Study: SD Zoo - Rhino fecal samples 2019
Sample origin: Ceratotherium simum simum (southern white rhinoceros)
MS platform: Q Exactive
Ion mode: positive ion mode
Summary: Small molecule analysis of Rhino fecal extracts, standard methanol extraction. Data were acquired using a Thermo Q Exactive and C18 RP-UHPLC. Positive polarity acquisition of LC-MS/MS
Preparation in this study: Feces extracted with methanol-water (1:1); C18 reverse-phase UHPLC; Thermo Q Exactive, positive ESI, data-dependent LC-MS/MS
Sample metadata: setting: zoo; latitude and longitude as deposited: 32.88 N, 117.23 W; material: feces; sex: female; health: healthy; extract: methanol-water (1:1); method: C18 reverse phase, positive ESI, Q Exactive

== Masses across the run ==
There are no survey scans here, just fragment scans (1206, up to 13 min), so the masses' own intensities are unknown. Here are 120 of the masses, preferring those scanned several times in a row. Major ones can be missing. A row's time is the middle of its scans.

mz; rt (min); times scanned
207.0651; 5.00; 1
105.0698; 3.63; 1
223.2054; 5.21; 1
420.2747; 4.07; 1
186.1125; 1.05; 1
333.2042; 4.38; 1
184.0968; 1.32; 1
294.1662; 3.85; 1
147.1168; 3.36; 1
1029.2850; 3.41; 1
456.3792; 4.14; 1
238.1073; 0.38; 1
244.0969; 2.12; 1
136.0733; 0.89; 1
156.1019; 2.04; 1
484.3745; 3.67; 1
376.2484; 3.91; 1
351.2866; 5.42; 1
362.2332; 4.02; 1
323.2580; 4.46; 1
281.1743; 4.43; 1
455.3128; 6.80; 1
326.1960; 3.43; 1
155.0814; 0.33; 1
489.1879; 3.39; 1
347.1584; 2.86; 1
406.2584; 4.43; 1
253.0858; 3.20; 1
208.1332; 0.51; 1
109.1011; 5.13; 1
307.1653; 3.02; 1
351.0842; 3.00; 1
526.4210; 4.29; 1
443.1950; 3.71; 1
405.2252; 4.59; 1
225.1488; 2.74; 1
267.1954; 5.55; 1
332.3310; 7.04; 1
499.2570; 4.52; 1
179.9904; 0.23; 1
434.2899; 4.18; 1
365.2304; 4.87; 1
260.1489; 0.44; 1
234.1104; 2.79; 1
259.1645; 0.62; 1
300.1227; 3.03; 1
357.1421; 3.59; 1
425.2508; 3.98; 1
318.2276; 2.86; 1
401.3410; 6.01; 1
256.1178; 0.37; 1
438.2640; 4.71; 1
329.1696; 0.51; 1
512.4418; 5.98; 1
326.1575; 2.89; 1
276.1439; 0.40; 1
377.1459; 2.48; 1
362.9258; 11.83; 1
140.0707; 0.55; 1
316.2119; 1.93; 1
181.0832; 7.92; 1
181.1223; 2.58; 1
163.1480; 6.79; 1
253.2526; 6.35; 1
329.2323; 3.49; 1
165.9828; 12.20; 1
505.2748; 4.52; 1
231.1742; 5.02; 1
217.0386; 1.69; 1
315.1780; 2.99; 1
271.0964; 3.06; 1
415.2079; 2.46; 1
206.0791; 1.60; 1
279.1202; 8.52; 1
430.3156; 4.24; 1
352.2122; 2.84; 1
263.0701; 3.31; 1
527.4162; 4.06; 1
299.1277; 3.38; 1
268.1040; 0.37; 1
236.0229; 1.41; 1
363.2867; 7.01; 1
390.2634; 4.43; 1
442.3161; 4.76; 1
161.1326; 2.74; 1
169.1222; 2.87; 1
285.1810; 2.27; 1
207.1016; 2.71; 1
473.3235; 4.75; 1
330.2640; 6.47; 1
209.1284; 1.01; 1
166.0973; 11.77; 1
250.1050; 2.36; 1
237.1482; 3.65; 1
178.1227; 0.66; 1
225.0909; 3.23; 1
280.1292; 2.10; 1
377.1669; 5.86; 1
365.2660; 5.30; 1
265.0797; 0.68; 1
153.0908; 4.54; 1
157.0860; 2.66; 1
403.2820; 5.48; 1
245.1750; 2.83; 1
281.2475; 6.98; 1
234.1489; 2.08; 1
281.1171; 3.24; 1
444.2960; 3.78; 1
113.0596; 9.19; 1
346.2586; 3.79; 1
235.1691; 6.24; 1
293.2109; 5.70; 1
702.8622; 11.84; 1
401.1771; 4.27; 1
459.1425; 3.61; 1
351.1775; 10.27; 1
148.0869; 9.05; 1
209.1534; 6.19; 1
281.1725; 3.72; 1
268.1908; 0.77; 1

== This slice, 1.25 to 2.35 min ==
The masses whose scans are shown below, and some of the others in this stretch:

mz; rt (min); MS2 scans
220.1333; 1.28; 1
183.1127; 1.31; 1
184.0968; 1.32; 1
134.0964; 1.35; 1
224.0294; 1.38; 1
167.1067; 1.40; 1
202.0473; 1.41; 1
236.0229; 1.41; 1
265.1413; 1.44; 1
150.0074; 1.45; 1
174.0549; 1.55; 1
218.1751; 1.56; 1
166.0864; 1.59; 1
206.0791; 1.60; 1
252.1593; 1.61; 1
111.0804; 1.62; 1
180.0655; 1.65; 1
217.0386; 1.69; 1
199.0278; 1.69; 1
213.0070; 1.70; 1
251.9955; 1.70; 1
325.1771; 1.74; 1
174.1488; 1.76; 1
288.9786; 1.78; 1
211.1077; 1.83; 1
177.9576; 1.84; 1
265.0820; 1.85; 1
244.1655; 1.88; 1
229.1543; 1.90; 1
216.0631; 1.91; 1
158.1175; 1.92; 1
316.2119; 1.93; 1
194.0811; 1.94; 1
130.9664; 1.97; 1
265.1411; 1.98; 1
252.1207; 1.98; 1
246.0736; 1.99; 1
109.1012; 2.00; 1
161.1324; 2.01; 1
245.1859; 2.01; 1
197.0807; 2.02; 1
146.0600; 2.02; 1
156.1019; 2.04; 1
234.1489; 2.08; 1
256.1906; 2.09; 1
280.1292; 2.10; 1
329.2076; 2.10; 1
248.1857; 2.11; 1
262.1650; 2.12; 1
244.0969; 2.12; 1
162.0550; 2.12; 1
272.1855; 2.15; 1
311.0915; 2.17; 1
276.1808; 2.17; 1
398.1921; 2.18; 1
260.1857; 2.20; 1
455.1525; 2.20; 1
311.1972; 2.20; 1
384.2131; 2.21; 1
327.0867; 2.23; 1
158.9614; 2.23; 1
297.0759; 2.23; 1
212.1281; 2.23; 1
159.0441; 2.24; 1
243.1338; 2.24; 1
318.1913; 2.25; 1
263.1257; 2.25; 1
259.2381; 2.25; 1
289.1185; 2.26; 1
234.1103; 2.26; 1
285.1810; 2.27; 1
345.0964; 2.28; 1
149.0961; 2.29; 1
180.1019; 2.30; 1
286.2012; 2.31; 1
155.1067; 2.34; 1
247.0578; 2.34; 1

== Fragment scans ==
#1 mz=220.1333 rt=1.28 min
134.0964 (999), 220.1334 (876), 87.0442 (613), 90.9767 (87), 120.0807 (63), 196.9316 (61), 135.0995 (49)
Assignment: Ion formula C13H18NO2+; adduct and structure open.
Assigned peaks: 220.1334 precursor | 134.0964 C9H12N+ (loss of C4H6O2) | 120.0807 C8H10N+ | 87.0442 C4H7O2+

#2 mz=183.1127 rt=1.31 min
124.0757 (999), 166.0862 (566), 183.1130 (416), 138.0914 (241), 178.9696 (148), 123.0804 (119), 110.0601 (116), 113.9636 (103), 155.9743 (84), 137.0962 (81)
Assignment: Ion formula C9H15N2O2+; adduct and structure open.
Assigned peaks: 183.1130 precursor | 166.0862 C9H12NO2+ (loss of NH3) | 138.0914 C8H12NO+ (loss of CH3NO) | 124.0757 C7H10NO+ (loss of C2H5NO) | 123.0804 C8H11O+ (loss of CH4N2O) | 110.0601 C6H8NO+ (loss of C3H7NO)

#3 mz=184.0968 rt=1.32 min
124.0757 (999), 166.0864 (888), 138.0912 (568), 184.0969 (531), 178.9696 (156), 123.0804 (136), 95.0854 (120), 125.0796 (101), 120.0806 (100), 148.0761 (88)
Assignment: Ion formula C9H14NO3+; adduct and structure open.
Assigned peaks: 184.0969 precursor | 166.0864 C9H12NO2+ (loss of H2O) | 148.0761 C9H10NO+ (loss of 2 H2O) | 138.0912 C8H12NO+ (loss of CH2O2) | 124.0757 C7H10NO+ (loss of C2H4O2) | 123.0804 C8H11O+ (loss of CH3NO2) | 120.0806 C8H10N+ (loss of CH2O2 + H2O) | 95.0854 C7H11+ (loss of C2H3NO3)

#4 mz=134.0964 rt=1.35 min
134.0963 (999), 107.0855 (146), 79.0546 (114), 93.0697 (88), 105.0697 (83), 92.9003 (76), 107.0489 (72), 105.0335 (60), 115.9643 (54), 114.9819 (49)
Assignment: Ion formula C9H12N+; adduct and structure open.
Assigned peaks: 134.0963 precursor | 107.0855 C8H11+ (loss of HCN) | 105.0697 C8H9+ (loss of CH3N) | 93.0697 C7H9+ (loss of C2H3N) | 79.0546 C6H7+ (loss of C3H5N)

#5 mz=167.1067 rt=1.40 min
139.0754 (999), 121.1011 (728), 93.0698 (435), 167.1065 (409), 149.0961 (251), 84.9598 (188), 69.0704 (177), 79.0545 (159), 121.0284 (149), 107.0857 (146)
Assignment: Formula only (level 4): ion C10H15O2+; adduct uncertain.
Assigned peaks: 167.1065 precursor | 149.0961 C10H13O+ (loss of H2O) | 139.0754 C8H11O2+ (loss of C2H4) | 121.1011 C9H13+ (loss of CH2O2) | 107.0857 C8H11+ (loss of C2H4O2) | 93.0698 C7H9+ (loss of C3H6O2) | 79.0545 C6H7+ (loss of C4H8O2) | 69.0704 C5H9+ (loss of C5H6O2)

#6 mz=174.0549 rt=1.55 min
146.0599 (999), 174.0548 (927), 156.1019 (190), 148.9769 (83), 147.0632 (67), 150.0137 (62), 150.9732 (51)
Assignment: C10H8NO2+; most likely C10H7NO2 as [M+H]+. No structure assigned.
Candidates for C10H7NO2 [M+H]+, with the chance of each: 2-quinolinecarboxylic acid, O=C(O)c1ccc2ccccc2n1, p=0.26 | none of these, p=0.74
Assigned peaks: 174.0548 precursor | 146.0599 C9H8NO+ (loss of CO)

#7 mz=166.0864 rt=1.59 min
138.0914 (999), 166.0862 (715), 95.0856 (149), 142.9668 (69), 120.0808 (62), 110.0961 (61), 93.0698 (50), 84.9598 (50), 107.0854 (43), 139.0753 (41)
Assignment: Ion formula C9H12NO2+; adduct and structure open.
Assigned peaks: 166.0862 precursor | 139.0753 C8H11O2+ (loss of HCN) | 138.0914 C8H12NO+ (loss of CO) | 120.0808 C8H10N+ (loss of CH2O2) | 110.0961 C7H12N+ (loss of C2O2) | 107.0854 C8H11+ (loss of CHNO2) | 95.0856 C7H11+ (loss of C2HNO2) | 93.0698 C7H9+ (loss of C2H3NO2)

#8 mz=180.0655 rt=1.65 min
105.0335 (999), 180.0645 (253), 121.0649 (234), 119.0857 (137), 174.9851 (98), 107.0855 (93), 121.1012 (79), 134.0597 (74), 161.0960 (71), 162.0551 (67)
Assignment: Ion formula C9H10NO3+; adduct and structure open.
Assigned peaks: 180.0645 precursor | 162.0551 C9H8NO2+ (loss of H2O) | 134.0597 C8H8NO+ (loss of CH2O2) | 121.0649 C8H9O+ (loss of CHNO2) | 105.0335 C7H5O+ (loss of C2H5NO2)

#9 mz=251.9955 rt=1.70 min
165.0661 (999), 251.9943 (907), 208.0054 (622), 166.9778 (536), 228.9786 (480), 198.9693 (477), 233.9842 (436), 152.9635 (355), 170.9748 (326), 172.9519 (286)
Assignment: Reads as inorganic or metal-containing ion.

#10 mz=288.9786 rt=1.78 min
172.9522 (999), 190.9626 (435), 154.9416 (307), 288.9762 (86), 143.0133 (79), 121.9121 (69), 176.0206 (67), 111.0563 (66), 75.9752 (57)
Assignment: Reads as inorganic or metal-containing ion.

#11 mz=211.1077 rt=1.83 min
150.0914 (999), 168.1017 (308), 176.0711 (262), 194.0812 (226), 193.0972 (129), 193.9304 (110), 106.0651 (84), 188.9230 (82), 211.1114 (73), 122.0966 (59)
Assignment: C10H15N2O3+; most likely C10H14N2O3 as [M+H]+. No structure assigned.
Candidates for C10H14N2O3 [M+H]+, with the chance of each: NC(=O)c1ccn(CCCCC(=O)O)c1 (in silico), p=0.10 | none of these, p=0.90
Assigned peaks: 194.0812 C10H12NO3+ (loss of NH3) | 193.0972 C10H13N2O2+ (loss of H2O) | 176.0711 C10H10NO2+ (loss of H2O + NH3) | 168.1017 C9H14NO2+ (loss of HNCO) | 150.0914 C9H12NO+ (loss of CH3NO2) | 122.0966 C8H12N+ (loss of C2H3NO3) | 106.0651 C7H8N+

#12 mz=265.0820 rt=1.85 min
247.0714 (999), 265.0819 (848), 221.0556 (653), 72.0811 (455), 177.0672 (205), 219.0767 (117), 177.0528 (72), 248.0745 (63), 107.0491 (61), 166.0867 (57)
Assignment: Ion formula probably C12H13N2O5+.
Assigned peaks: 265.0819 precursor | 247.0714 C12H11N2O4+ (loss of H2O) | 221.0556 C10H9N2O4+ (loss of C2H4O) | 219.0767 C11H11N2O3+ (loss of CH2O2) | 166.0867 C9H12NO2+ (loss of C3HNO3) | 107.0491 C7H7O+

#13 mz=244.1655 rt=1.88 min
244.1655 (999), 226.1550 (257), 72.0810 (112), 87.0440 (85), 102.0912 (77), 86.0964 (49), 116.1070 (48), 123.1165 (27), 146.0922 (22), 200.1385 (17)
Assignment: Ion formula probably C11H22N3O3+.
Assigned peaks: 244.1655 precursor | 226.1550 C11H20N3O2+ (loss of H2O) | 200.1385 C9H18N3O2+ (loss of C2H4O) | 146.0922 C5H12N3O2+ (loss of C6H10O) | 123.1165 C9H15+ | 116.1070 C6H14NO+ | 102.0912 C5H12NO+ | 87.0440 C4H7O2+ | 86.0964 C5H12N+ | 72.0810 C4H10N+

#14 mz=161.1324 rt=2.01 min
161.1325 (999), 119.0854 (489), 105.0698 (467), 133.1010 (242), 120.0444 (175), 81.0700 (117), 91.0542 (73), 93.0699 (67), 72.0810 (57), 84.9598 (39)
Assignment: Ion formula C12H17+; adduct and structure open.
Assigned peaks: 161.1325 precursor | 133.1010 C10H13+ (loss of C2H4) | 119.0854 C9H11+ (loss of C3H6) | 105.0698 C8H9+ (loss of C4H8) | 93.0699 C7H9+ (loss of C5H8) | 91.0542 C7H7+ (loss of C5H10) | 81.0700 C6H9+ (loss of C6H8)

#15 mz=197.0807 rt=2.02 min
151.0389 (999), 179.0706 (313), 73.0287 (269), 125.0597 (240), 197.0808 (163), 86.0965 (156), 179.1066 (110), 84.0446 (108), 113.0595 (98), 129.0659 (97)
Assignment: Level 4: C10H12O4 | [M+H]+.
Assigned peaks: 197.0808 precursor | 179.0706 C10H11O3+ (loss of H2O) | 151.0389 C8H7O3+ (loss of C2H6O) | 125.0597 C7H9O2+ (loss of C3H4O2) | 113.0595 C6H9O2+ (loss of C4H4O2) | 73.0287 C3H5O2+

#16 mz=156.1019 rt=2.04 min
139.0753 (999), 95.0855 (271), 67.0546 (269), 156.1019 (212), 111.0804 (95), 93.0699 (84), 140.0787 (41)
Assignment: Ion formula C8H14NO2+; adduct and structure open.
Assigned peaks: 156.1019 precursor | 139.0753 C8H11O2+ (loss of NH3) | 111.0804 C7H11O+ (loss of CH3NO) | 95.0855 C7H11+ (loss of CH3NO2) | 93.0699 C7H9+ (loss of CH5NO2) | 67.0546 C5H7+ (loss of C3H7NO2)

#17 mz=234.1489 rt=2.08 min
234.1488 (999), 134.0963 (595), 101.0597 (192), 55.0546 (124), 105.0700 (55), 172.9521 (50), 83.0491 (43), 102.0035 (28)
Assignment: Ion formula C14H20NO2+; adduct and structure open.
Assigned peaks: 234.1488 precursor | 134.0963 C9H12N+ | 105.0700 C8H9+ | 101.0597 C5H9O2+ | 83.0491 C5H7O+ | 55.0546 C4H7+

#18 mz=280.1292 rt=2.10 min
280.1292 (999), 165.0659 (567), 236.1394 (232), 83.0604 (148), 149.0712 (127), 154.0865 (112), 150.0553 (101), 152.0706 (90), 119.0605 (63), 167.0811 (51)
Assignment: Ion C13H18N3O4+; neutral C13H17N3O4, RDBE 7; structure open.
Assigned peaks: 280.1292 precursor | 236.1394 C12H18N3O2+ (loss of CO2) | 167.0811 C8H11N2O2+ | 165.0659 C8H9N2O2+ | 154.0865 C8H12NO2+ | 152.0706 C8H10NO2+ | 150.0553 C8H8NO2+ | 149.0712 C8H9N2O+ | 119.0605 C7H7N2+ | 83.0604 C4H7N2+

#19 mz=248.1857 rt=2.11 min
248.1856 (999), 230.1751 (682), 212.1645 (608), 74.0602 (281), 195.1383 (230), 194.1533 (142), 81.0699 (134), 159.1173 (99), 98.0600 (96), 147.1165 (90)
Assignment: C12H26NO4+; most likely C12H25NO4 as [M+H]+. No structure assigned.
Assigned peaks: 248.1856 precursor | 230.1751 C12H24NO3+ (loss of H2O) | 212.1645 C12H22NO2+ (loss of 2 H2O) | 195.1383 C12H19O2+ (loss of 2 H2O + NH3) | 194.1533 C12H20NO+ (loss of 3 H2O) | 159.1173 C12H15+ | 147.1165 C11H15+ | 98.0600 C5H8NO+ | 81.0699 C6H9+ | 74.0602 C3H8NO+

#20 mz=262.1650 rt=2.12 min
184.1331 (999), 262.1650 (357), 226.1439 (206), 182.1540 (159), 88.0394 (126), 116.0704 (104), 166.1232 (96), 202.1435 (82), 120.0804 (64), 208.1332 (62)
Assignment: C12H24NO5+; most likely C12H23NO5 as [M+H]+. No structure assigned.
Assigned peaks: 262.1650 precursor | 226.1439 C12H20NO3+ (loss of 2 H2O) | 208.1332 C12H18NO2+ (loss of 3 H2O) | 202.1435 C10H20NO3+ (loss of C2H4O2) | 184.1331 C10H18NO2+ (loss of C2H6O3) | 182.1540 C11H20NO+ (loss of CH4O4) | 166.1232 C10H16NO+ | 120.0804 C8H10N+ | 116.0704 C5H10NO2+ | 88.0394 C3H6NO2+

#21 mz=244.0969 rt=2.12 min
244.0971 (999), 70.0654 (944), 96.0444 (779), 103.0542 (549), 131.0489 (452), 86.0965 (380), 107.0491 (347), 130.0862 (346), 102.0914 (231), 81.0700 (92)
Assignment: Ion formula probably C14H14NO3+.
Assigned peaks: 244.0971 precursor | 131.0489 C9H7O+ | 107.0491 C7H7O+ | 103.0542 C8H7+ | 96.0444 C5H6NO+ | 81.0700 C6H9+ | 70.0654 C4H8N+

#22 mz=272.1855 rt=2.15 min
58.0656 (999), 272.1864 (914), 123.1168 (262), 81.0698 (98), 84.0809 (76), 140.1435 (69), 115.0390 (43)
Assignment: Ion formula C14H26NO4+; adduct and structure open. Class: Fatty Acyls.
Assigned peaks: 272.1864 precursor | 140.1435 C9H18N+ | 123.1168 C9H15+ | 115.0390 C5H7O3+ | 84.0809 C5H10N+ | 81.0698 C6H9+ | 58.0656 C3H8N+

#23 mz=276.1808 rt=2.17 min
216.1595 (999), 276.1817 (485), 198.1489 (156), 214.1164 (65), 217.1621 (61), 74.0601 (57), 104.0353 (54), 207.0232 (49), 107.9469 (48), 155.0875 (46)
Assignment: C13H26NO5+; most likely C13H25NO5 as [M+H]+. No structure assigned.
Assigned peaks: 276.1817 precursor | 216.1595 C11H22NO3+ (loss of C2H4O2) | 198.1489 C11H20NO2+ (loss of C2H6O3) | 74.0601 C3H8NO+

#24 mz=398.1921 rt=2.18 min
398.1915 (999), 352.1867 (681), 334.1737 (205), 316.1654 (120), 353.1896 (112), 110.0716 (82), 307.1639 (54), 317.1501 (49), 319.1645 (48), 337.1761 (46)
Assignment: Ion formula probably C18H28N3O7+.
Assigned peaks: 398.1915 precursor | 352.1867 C17H26N3O5+ (loss of CH2O2) | 337.1761 C17H25N2O5+ (loss of CH3NO2) | 319.1645 C17H23N2O4+ (loss of CH5NO3) | 317.1501 C17H21N2O4+ | 316.1654 C17H22N3O3+ | 110.0716 C5H8N3+

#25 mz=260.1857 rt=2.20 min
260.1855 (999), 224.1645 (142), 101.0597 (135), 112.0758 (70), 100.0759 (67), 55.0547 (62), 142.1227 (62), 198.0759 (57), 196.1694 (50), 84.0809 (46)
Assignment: Ion formula C13H26NO4+; adduct and structure open. Class: Fatty Acyls.
Assigned peaks: 260.1855 precursor | 224.1645 C13H22NO2+ (loss of 2 H2O) | 196.1694 C12H22NO+ (loss of CH2O2 + H2O) | 142.1227 C8H16NO+ | 112.0758 C6H10NO+ | 101.0597 C5H9O2+ | 100.0759 C5H10NO+ | 84.0809 C5H10N+ | 55.0547 C4H7+

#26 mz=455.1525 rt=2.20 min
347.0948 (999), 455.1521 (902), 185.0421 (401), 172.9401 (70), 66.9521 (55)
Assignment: C19H28NaO11+; most likely C19H28O11 as [M+Na]+. No structure assigned.
Candidates for C19H28O11 [M+Na]+, with the chance of each: OCC1OC(OC2C(CO)OC(OCc3ccccc3)C(O)C2O)C(O)C(O)C1O, p=0.10 | Cc1ccc(OC2OC(COC3OC(CO)C(O)C(O)C3O)C(O)C(O)C2O)cc1 (in silico), p=0.07 | Cc1ccc(OC2OC(CO)C(O)C(OC3OC(CO)C(O)C(O)C3O)C2O)cc1 (in silico), p=0.03 | none of these, p=0.80
Assigned peaks: 455.1521 precursor | 347.0948 C12H20NaO10+ | 185.0421 C6H10NaO5+

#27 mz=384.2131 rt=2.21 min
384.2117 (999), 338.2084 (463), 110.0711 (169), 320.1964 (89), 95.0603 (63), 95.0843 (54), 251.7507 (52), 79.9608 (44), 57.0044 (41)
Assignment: Neutral losses: CH2O2 to 338.2084, CH2O2 + H2O to 320.1964. Candidate ion formulas, none certain: C18H30N3O6+ 0.88. If right, neutral C18H29N3O6, [M+H]+. Assuming C18H30N3O6+: assigned ions: 338.2084 C17H28N3O4+, 320.1964 C17H26N3O3+, 110.0711 C5H8N3+, 95.0603 C5H7N2+. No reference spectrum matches.

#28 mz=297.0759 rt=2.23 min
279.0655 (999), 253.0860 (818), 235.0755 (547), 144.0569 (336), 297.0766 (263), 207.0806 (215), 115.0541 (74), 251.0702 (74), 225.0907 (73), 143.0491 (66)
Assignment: C17H13O5+; most likely C17H12O5 as [M+H]+. No structure assigned. Class: Naphthalenes.
Assigned peaks: 297.0766 precursor | 279.0655 C17H11O4+ (loss of H2O) | 253.0860 C16H13O3+ (loss of CO2) | 251.0702 C16H11O3+ (loss of CH2O2) | 235.0755 C16H11O2+ (loss of CH2O3) | 225.0907 C15H13O2+ (loss of C2O3) | 207.0806 C15H11O+ (loss of C2H2O4) | 144.0569 C10H8O+• | 143.0491 C10H7O+ | 115.0541 C9H7+

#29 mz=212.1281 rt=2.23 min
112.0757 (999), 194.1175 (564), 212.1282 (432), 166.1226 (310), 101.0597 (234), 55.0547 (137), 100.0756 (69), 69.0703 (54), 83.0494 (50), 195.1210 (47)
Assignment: Ion formula C11H18NO3+; adduct and structure open.
Assigned peaks: 212.1282 precursor | 194.1175 C11H16NO2+ (loss of H2O) | 166.1226 C10H16NO+ (loss of CH2O2) | 112.0757 C6H10NO+ | 101.0597 C5H9O2+ | 100.0756 C5H10NO+ | 83.0494 C5H7O+ | 69.0703 C5H9+ | 55.0547 C4H7+

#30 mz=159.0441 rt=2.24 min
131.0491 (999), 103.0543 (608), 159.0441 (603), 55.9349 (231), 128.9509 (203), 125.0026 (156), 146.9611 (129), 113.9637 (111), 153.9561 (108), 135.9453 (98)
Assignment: Ion formula C10H7O2+; adduct and structure open. This ion alone may not settle the call.
Assigned peaks: 159.0441 precursor | 131.0491 C9H7O+ (loss of CO) | 103.0543 C8H7+ (loss of C2O2)

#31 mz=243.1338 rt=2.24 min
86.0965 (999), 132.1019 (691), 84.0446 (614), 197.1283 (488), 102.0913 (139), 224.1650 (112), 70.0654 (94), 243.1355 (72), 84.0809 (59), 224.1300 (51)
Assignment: Ion formula C11H19N2O4+; adduct and structure open. Class: Carboxylic acids and derivatives.
Assigned peaks: 243.1355 precursor | 197.1283 C10H17N2O2+ (loss of CH2O2) | 132.1019 C6H14NO2+ | 102.0913 C5H12NO+ | 86.0965 C5H12N+ | 84.0809 C5H10N+ | 84.0446 C4H6NO+ | 70.0654 C4H8N+

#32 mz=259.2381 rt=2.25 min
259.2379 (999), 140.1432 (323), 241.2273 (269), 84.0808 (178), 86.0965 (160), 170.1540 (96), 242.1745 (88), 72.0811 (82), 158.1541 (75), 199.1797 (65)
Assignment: C14H31N2O2+; most likely C14H30N2O2 as [M+H]+. No structure assigned.
Assigned peaks: 259.2379 precursor | 241.2273 C14H29N2O+ (loss of H2O) | 199.1797 C11H23N2O+ (loss of C3H8O) | 170.1540 C10H20NO+ (loss of C4H11NO) | 158.1541 C9H20NO+ | 140.1432 C9H18N+ | 86.0965 C5H12N+ | 84.0808 C5H10N+ | 72.0811 C4H10N+

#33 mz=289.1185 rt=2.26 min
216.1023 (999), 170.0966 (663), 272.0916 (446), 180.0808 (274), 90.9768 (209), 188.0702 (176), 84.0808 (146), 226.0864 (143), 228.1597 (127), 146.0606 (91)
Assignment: C15H17N2O4+; most likely C15H16N2O4 as [M+H]+. No structure assigned.
Candidates for C15H16N2O4 [M+H]+, with the chance of each: O=C(O)CCC1NC(C(=O)O)Cc2c1[nH]c1ccccc21, p=0.26 | none of these, p=0.74
Assigned peaks: 272.0916 C15H14NO4+ (loss of NH3) | 226.0864 C14H12NO2+ (loss of CH5NO2) | 216.1023 C13H14NO2+ (loss of C2H3NO2) | 188.0702 C11H10NO2+ | 180.0808 C13H10N+ | 170.0966 C12H12N+ | 146.0606 C9H8NO+ | 84.0808 C5H10N+

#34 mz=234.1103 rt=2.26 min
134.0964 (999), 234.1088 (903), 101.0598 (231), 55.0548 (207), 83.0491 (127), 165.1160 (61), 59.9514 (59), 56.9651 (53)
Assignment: Ion formula C11H17NNaO3+; adduct and structure open. This ion alone may not settle the call.
Assigned peaks: 234.1088 precursor | 134.0964 C9H12N+ | 101.0598 C5H9O2+ | 83.0491 C5H7O+ | 55.0548 C4H7+

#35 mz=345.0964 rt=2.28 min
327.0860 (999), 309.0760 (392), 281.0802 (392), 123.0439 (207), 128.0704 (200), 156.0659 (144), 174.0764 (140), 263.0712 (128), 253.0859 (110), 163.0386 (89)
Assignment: C18H17O7+; most likely C18H16O7 as [M+H]+. No structure assigned.
Assigned peaks: 327.0860 C18H15O6+ (loss of H2O) | 309.0760 C18H13O5+ (loss of 2 H2O) | 281.0802 C17H13O4+ (loss of CH2O2 + H2O) | 263.0712 C17H11O3+ | 253.0859 C16H13O3+ (loss of C2H4O4) | 163.0386 C9H7O3+ | 123.0439 C7H7O2+

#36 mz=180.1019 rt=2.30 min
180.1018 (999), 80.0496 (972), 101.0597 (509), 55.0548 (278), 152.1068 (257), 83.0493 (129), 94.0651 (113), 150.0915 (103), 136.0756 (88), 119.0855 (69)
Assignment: Ion formula C10H14NO2+; adduct and structure open.
Candidates for C10H14NO2 [M]+, with the chance of each: carboxybutylpyridinium, O=C(O)CCCC[n+]1ccccc1, p=0.13 | none of these, p=0.87
Assigned peaks: 180.1018 precursor | 152.1068 C9H14NO+ (loss of CO) | 150.0915 C9H12NO+ (loss of CH2O) | 136.0756 C8H10NO+ (loss of C2H4O) | 119.0855 C9H11+ (loss of CH3NO2) | 101.0597 C5H9O2+ (loss of C5H5N) | 94.0651 C6H8N+ (loss of C4H6O2) | 83.0493 C5H7O+ (loss of C5H7NO) | 80.0496 C5H6N+ | 55.0548 C4H7+

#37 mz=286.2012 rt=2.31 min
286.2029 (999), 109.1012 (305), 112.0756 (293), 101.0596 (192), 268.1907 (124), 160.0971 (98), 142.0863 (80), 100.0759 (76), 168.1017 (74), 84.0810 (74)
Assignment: Ion formula C15H28NO4+; adduct and structure open.
Assigned peaks: 286.2029 precursor | 268.1907 C15H26NO3+ (loss of H2O) | 168.1017 C9H14NO2+ | 160.0971 C7H14NO3+ | 142.0863 C7H12NO2+ | 112.0756 C6H10NO+ | 109.1012 C8H13+ | 101.0596 C5H9O2+ | 100.0759 C5H10NO+ | 84.0810 C5H10N+

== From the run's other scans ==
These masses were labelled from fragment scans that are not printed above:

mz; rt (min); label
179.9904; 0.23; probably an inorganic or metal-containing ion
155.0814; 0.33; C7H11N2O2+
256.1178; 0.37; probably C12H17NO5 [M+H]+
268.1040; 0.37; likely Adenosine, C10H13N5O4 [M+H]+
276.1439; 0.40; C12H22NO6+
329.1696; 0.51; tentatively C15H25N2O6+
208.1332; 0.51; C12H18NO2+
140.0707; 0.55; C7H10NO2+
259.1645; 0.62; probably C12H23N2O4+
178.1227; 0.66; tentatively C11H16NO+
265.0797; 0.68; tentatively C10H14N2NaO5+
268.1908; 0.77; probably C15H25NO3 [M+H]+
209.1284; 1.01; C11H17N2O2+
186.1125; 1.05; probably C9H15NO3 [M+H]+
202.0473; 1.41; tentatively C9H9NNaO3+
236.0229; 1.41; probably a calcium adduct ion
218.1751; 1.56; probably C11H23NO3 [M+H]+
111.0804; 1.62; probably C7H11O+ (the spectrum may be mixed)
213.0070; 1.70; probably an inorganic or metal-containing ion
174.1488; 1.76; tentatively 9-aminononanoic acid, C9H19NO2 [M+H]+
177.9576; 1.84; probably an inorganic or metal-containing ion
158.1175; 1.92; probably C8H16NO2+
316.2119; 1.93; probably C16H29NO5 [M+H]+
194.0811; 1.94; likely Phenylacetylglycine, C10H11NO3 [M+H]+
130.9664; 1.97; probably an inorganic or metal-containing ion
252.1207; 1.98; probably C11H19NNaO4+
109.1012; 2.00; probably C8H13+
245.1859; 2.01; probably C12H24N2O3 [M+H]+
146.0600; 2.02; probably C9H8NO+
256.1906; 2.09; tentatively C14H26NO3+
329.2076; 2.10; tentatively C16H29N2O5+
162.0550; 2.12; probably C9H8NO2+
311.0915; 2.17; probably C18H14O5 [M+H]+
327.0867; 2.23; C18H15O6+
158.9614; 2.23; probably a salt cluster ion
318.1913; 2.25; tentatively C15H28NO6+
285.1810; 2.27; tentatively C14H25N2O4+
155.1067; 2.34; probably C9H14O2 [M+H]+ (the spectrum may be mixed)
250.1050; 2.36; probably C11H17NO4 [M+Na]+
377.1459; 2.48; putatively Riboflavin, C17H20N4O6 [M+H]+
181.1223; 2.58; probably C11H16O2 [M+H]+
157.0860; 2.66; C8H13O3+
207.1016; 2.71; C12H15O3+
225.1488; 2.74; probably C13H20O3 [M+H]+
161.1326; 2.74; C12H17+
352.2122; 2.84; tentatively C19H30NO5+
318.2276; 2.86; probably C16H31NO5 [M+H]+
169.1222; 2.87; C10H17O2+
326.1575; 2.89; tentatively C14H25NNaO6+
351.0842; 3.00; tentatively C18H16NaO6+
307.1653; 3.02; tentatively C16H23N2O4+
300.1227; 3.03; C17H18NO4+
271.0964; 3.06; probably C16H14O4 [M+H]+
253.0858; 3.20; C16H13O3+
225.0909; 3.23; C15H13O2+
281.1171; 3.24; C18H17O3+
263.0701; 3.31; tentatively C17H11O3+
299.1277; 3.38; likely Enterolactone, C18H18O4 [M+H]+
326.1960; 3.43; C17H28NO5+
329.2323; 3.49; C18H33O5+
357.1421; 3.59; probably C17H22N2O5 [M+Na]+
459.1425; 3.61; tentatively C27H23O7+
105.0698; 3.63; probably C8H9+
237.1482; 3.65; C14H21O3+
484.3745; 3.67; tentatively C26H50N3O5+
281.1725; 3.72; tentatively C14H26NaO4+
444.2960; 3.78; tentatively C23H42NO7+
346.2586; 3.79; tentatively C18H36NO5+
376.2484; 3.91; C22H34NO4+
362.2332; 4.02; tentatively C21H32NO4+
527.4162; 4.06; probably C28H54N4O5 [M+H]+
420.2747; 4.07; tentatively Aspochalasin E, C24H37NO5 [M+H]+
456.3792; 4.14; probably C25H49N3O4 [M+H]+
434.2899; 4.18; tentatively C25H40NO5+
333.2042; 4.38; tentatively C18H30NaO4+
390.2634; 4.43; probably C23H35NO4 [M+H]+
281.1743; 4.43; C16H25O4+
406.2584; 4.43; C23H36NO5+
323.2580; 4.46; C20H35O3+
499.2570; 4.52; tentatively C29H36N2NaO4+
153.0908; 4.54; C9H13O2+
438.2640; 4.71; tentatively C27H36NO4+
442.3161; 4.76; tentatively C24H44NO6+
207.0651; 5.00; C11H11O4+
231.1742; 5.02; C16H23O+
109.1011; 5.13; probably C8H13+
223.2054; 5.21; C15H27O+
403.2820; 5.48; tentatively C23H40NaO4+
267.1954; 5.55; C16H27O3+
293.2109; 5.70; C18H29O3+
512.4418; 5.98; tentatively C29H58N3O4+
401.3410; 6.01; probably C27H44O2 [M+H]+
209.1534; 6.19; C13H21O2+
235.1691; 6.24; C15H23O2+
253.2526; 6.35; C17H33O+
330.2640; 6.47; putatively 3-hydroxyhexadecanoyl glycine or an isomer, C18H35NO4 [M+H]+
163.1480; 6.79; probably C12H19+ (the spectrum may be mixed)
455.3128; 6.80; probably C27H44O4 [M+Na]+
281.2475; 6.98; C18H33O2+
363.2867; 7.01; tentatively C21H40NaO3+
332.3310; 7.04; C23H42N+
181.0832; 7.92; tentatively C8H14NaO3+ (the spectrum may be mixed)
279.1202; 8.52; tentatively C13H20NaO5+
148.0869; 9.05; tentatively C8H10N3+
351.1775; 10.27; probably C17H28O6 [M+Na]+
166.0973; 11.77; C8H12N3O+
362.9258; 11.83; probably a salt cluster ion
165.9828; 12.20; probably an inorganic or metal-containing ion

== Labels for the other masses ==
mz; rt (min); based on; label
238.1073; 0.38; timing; probably [M+H-H2O]+ of the molecule that gives 256.1178 (C12H17NO5)
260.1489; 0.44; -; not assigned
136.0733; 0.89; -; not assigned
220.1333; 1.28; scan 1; C13H18NO2+
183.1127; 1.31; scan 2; C9H15N2O2+
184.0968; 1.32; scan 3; C9H14NO3+
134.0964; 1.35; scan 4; C9H12N+
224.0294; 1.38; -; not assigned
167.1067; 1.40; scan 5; C10H15O2+
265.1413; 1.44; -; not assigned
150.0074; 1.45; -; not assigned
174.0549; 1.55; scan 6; probably C10H7NO2 [M+H]+
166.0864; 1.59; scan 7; C9H12NO2+
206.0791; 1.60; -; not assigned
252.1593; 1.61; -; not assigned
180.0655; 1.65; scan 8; C9H10NO3+
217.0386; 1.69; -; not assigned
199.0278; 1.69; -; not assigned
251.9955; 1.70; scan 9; probably an inorganic or metal-containing ion
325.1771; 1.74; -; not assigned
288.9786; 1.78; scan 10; probably an inorganic or metal-containing ion
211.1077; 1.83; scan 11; probably C10H14N2O3 [M+H]+
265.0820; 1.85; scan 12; tentatively C12H13N2O5+
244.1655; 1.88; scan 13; tentatively C11H22N3O3+
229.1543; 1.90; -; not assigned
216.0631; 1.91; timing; probably [M+Na]+ of the molecule that gives 194.0811 (likely Phenylacetylglycine)
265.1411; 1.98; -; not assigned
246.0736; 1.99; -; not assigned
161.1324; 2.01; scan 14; C12H17+
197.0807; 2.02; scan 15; probably C10H12O4 [M+H]+
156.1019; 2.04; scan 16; C8H14NO2+
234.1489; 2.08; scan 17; C14H20NO2+
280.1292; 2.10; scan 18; C13H18N3O4+
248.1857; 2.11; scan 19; probably C12H25NO4 [M+H]+
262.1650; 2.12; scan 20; probably C12H23NO5 [M+H]+
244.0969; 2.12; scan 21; tentatively C14H14NO3+
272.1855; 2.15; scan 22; C14H26NO4+
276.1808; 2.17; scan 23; probably C13H25NO5 [M+H]+
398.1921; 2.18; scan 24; tentatively C18H28N3O7+
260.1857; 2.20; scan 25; C13H26NO4+
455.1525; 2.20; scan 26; probably C19H28O11 [M+Na]+
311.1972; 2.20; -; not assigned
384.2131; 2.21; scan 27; not assigned
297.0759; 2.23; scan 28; probably C17H12O5 [M+H]+
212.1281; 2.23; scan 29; C11H18NO3+
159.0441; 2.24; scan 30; probably C10H7O2+
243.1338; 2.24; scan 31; C11H19N2O4+
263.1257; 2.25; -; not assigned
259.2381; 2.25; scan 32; probably C14H30N2O2 [M+H]+
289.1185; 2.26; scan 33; probably C15H16N2O4 [M+H]+
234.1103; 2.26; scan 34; probably C11H17NNaO3+
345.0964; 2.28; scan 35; probably C18H16O7 [M+H]+
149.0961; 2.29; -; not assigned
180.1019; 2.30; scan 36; C10H14NO2+
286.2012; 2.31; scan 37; C15H28NO4+
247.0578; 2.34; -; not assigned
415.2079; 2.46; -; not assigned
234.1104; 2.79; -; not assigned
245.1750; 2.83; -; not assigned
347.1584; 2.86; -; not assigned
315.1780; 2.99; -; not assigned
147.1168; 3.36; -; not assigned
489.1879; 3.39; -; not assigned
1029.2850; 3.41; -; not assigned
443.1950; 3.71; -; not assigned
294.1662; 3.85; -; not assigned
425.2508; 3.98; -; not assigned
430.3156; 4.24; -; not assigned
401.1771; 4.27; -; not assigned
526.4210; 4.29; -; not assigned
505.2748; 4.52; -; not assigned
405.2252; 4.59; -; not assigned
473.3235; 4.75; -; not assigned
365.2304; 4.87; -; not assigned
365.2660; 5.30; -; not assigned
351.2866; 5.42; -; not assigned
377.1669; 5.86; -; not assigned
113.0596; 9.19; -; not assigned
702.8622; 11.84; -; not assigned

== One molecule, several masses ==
- At 0.37 min, 2 masses probably come from one molecule, C12H17NO5: 256.1178 [M+H]+ and 238.1073 [M+H-H2O]+.
- At 1.94 min, 2 masses probably come from one molecule, likely Phenylacetylglycine (C10H11NO3): 194.0811 [M+H]+ and 216.0631 [M+Na]+.